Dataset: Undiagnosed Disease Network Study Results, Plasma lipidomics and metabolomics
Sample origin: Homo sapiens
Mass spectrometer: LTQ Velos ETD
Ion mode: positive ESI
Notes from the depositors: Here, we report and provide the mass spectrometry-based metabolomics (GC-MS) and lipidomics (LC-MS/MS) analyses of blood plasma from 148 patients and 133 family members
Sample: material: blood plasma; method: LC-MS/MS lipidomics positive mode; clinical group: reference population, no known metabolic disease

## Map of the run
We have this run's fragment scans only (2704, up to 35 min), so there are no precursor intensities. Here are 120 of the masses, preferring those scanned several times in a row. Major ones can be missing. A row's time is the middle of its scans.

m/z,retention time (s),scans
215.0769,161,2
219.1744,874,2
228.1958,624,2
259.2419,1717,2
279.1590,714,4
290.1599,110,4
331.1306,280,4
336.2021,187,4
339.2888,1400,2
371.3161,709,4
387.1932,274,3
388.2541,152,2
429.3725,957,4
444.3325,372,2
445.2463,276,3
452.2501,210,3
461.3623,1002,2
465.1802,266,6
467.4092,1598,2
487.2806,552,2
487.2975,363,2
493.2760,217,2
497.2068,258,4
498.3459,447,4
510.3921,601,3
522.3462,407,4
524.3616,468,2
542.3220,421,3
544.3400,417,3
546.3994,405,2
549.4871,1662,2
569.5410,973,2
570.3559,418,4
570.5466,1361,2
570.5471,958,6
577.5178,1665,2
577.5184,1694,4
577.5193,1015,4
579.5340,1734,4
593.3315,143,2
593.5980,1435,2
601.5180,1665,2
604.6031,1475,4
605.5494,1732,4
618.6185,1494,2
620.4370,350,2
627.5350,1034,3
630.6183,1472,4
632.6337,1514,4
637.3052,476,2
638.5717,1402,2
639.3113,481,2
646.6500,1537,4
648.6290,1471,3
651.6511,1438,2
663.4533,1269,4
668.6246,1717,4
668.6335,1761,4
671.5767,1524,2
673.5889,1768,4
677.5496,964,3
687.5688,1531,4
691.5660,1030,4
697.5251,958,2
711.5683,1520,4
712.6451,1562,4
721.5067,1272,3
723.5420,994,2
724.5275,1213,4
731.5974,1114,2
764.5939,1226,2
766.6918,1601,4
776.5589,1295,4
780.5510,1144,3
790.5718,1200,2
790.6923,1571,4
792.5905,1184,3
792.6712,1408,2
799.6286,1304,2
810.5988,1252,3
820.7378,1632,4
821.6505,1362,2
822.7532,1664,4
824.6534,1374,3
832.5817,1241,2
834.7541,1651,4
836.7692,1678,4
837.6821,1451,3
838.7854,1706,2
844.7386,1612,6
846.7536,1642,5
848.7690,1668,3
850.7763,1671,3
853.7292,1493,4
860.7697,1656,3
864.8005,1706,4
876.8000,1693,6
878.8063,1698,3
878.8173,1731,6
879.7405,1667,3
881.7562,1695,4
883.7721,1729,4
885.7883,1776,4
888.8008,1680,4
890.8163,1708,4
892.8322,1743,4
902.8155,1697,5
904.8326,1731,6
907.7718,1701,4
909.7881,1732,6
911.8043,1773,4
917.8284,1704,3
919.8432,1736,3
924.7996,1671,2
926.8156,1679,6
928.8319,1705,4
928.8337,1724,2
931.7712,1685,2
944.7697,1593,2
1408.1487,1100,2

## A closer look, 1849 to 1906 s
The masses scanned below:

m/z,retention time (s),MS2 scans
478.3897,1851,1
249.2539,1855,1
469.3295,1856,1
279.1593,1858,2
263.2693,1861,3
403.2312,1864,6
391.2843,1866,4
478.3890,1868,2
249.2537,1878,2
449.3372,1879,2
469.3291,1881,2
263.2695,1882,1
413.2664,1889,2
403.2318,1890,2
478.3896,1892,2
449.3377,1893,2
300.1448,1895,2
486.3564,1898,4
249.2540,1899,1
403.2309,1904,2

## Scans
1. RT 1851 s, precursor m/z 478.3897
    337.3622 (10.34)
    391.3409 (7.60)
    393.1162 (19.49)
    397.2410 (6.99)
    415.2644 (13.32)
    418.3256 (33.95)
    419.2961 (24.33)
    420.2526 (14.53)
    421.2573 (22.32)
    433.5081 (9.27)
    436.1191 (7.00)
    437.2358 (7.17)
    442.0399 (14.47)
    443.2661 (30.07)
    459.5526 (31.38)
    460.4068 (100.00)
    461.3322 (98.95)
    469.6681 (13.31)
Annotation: Ion formula probably C29H52NO4+. A better scan would help confirm this. Much of the strong signal is not assigned to this ion.

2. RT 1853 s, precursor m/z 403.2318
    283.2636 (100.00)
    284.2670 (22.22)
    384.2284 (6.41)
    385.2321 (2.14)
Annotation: Ion formula probably C20H35O8+.

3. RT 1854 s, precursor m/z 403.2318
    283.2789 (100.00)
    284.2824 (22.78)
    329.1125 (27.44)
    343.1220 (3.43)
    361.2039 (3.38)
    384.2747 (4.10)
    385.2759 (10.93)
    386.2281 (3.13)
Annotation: Ion formula probably C20H35O8+. A better scan would help confirm this. Much of the strong signal is not assigned to this ion.

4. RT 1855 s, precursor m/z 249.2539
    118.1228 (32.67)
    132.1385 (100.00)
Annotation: By mass alone: 132.1385 C7H18NO+, 118.1228 C6H16NO+.

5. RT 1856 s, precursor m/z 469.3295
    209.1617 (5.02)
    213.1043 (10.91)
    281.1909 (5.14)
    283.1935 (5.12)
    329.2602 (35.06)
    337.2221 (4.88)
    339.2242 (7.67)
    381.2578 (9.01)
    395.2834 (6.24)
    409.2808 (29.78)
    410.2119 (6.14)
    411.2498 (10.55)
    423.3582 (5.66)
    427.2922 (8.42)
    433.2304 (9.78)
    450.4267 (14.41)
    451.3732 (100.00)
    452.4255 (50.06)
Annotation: Ion formula probably C28H46NaO4+. This ion alone may not settle the call.

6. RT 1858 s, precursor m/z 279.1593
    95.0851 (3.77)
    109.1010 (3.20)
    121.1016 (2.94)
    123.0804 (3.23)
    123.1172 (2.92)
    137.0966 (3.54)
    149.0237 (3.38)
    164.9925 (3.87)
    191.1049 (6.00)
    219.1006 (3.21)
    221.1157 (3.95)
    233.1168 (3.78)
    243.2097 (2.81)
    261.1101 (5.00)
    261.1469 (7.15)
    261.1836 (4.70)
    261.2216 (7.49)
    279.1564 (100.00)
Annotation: Ion C16H23O4+, likely [M+H]+ of C16H22O4; structure open. Class: Benzene and substituted derivatives. A better scan would help confirm this.
Peaks: 279.1564 C16H23O4+ precursor; 233.1168 C14H17O3+ (C2H6O lost); 149.0237 C8H5O3+; 137.0966 C9H13O+; 123.1172 C9H15+; 123.0804 C8H11O+; 121.1016 C9H13+; 109.1010 C8H13+; 95.0851 C7H11+
Chance of each structure for C16H22O4 [M+H]+: Dibutyl phthalate, CCCCOC(=O)c1ccccc1C(=O)OCCCC 10%; Octyl hydrogen phthalate, CCCCCCCCOC(=O)c1ccccc1C(=O)O 3%; Diisobutyl phthalate, CC(C)COC(=O)c1ccccc1C(=O)OCC(C)C 3%; none of these 84%

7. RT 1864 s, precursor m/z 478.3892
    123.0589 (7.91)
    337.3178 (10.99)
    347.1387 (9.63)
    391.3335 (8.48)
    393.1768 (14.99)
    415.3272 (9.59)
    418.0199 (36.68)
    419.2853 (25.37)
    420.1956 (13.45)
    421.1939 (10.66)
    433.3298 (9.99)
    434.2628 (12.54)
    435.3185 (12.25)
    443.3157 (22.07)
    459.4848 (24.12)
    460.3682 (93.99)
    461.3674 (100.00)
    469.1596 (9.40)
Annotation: Ion formula probably C29H52NO4+.

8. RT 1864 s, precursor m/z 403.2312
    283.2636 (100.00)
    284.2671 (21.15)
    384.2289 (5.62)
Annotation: Ion formula probably C20H35O8+. A better scan would help confirm this.

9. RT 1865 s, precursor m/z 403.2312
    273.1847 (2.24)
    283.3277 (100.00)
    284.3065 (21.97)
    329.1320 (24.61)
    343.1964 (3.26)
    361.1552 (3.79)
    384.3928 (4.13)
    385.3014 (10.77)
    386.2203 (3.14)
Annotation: Ion formula probably C20H35O8+. A better scan would help confirm this. Much of the strong signal is not assigned to this ion.

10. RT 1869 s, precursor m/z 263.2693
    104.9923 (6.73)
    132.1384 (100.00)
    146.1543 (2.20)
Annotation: Ion formula probably C14H35N2O2+.
Peaks: 132.1384 C7H18NO+

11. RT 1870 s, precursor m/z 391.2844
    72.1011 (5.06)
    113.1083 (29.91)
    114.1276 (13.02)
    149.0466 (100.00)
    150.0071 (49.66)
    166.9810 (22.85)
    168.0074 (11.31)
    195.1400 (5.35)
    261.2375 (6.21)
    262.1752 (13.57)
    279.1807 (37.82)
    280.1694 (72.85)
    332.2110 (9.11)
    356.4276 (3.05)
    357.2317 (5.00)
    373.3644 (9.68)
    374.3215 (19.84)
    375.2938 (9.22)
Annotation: Ion formula probably C24H39O4+. A better scan would help confirm this. Much of the strong signal is not assigned to this ion.

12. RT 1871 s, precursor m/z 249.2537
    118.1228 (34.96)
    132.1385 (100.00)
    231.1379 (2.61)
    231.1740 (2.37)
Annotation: By mass alone: 132.1385 C7H18NO+, 118.1228 C6H16NO+.

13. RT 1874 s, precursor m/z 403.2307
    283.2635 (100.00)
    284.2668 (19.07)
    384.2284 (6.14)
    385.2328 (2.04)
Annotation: Ion formula probably C20H35O8+. A better scan would help confirm this.

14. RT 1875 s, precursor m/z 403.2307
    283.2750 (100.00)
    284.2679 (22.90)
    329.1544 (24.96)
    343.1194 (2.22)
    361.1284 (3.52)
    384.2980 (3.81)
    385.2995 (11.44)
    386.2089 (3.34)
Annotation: Ion formula probably C20H35O8+. A better scan would help confirm this. Much of the strong signal is not assigned to this ion.

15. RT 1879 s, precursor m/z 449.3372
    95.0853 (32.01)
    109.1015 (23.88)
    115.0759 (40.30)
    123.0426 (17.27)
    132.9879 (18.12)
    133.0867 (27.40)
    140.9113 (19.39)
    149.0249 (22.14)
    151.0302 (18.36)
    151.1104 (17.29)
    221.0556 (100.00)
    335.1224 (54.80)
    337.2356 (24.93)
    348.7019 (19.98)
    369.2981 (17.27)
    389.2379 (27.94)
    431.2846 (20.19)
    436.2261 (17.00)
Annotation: Ion formula probably C26H45N2O4+.

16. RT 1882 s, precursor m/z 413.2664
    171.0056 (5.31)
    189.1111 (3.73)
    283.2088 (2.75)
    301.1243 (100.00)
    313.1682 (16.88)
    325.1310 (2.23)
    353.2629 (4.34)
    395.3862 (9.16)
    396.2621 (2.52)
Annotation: Ion formula probably C24H38NaO4+. A better scan would help confirm this.

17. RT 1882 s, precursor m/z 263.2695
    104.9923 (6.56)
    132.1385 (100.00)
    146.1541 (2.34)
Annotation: Ion formula probably C14H35N2O2+.
Peaks: 132.1385 C7H18NO+

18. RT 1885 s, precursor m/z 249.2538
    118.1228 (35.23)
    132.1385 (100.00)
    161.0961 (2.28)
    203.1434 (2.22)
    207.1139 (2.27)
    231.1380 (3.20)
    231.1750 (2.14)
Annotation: By mass alone: 132.1385 C7H18NO+, 118.1228 C6H16NO+.

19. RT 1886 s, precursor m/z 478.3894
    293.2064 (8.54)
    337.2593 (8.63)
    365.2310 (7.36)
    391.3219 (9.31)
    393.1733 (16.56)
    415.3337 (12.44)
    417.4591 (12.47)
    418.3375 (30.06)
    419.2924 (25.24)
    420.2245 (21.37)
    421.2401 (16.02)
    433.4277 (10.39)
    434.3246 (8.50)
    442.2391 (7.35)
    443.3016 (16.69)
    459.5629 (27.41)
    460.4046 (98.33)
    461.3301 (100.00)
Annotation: Ion formula probably C29H52NO4+. Much of the strong signal is not assigned to this ion.

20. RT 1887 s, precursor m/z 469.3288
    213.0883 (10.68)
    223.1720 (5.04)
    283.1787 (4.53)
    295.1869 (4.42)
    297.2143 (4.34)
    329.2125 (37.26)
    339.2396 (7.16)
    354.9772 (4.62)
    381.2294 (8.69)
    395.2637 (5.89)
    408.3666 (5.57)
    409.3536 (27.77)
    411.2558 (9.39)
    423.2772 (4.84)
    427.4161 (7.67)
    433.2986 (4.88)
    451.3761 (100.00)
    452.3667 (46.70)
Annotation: Ion formula probably C28H46NaO4+. This ion alone may not settle the call.

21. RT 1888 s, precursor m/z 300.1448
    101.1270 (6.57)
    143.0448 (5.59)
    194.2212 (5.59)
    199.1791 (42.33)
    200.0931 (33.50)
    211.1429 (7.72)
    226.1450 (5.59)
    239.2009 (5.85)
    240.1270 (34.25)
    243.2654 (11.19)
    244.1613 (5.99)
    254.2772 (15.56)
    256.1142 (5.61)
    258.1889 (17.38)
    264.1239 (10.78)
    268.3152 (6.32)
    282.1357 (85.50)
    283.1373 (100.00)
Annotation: Losses from the precursor: 2 H2O to 264.1239.

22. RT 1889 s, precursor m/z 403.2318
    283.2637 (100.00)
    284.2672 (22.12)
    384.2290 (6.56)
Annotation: Ion formula probably C20H35O8+.

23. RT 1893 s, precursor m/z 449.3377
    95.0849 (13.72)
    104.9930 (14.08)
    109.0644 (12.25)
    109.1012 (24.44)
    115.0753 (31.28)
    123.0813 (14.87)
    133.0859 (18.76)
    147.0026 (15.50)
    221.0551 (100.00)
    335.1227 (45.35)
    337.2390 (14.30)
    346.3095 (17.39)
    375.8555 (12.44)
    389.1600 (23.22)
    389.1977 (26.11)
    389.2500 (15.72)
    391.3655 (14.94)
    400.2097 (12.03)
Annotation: Ion formula probably C26H45N2O4+. A better scan would help confirm this.

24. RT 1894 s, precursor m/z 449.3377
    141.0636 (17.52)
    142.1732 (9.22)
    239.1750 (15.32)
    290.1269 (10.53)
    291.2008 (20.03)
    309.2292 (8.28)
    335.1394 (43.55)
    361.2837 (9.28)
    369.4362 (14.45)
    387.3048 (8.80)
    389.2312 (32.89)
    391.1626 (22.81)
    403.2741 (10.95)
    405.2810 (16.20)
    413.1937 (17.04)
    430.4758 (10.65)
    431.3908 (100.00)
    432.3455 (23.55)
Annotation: Ion formula probably C26H45N2O4+. A better scan would help confirm this. Much of the strong signal is not assigned to this ion.

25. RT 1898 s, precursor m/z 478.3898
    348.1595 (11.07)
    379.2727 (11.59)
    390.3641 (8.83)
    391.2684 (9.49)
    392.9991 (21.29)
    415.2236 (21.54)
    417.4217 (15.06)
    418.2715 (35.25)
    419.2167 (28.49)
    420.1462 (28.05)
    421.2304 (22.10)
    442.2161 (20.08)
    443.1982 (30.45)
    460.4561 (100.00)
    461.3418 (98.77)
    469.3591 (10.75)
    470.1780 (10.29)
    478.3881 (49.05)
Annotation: Ion formula probably C29H52NO4+. A better scan would help confirm this. Much of the strong signal is not assigned to this ion.

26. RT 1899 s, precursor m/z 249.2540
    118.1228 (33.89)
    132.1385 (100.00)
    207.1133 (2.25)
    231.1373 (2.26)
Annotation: By mass alone: 132.1385 C7H18NO+, 118.1228 C6H16NO+.

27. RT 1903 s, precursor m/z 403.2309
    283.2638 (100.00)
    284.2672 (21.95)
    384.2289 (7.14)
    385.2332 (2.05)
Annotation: Candidate ion formulas, none certain: C24H35O3S+ 0.08.

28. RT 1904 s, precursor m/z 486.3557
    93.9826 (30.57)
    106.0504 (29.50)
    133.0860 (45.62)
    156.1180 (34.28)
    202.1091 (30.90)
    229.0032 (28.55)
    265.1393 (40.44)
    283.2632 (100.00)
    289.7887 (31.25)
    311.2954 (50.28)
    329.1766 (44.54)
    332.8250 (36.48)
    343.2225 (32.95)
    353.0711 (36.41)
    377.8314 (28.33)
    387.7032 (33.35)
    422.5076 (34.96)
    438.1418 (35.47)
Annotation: By mass alone: 133.0860 C6H13O3+, 106.0504 C3H8NO3+. Commonly read as 133.0860 (polyethylene glycol unit), though other structures fit.

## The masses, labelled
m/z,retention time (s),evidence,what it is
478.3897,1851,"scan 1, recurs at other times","tentatively C29H52NO4+ (the spectrum may be mixed) (perhaps background, or a peak's tail)"
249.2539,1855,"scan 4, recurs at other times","unknown (perhaps background, or a peak's tail)"
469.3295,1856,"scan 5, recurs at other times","tentatively C28H46NaO4+ (perhaps background, or a peak's tail)"
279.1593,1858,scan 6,probably C16H22O4 [M+H]+
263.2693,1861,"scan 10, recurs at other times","tentatively C14H35N2O2+ (perhaps background, or a peak's tail)"
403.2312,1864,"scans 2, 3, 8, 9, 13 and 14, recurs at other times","tentatively C20H35O8+ (perhaps background, or a peak's tail)"
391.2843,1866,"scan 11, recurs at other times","tentatively C24H39O4+ (the spectrum may be mixed) (perhaps background, or a peak's tail)"
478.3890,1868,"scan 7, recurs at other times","tentatively C29H52NO4+ (perhaps background, or a peak's tail)"
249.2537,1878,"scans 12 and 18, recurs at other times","unknown (perhaps background, or a peak's tail)"
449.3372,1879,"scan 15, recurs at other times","tentatively C26H45N2O4+ (perhaps background, or a peak's tail)"
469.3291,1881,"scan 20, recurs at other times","tentatively C28H46NaO4+ (perhaps background, or a peak's tail)"
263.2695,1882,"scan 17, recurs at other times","tentatively C14H35N2O2+ (perhaps background, or a peak's tail)"
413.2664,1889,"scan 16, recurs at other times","tentatively C24H38NaO4+ (perhaps background, or a peak's tail)"
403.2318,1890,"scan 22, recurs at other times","tentatively C20H35O8+ (perhaps background, or a peak's tail)"
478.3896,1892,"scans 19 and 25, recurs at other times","tentatively C29H52NO4+ (the spectrum may be mixed) (perhaps background, or a peak's tail)"
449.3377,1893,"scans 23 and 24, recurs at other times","tentatively C26H45N2O4+ (perhaps background, or a peak's tail)"
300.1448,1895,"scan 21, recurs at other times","unknown (perhaps background, or a peak's tail)"
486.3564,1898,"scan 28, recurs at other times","unknown (perhaps background, or a peak's tail)"
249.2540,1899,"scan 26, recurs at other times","unknown (perhaps background, or a peak's tail)"
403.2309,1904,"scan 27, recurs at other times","unknown (perhaps background, or a peak's tail)"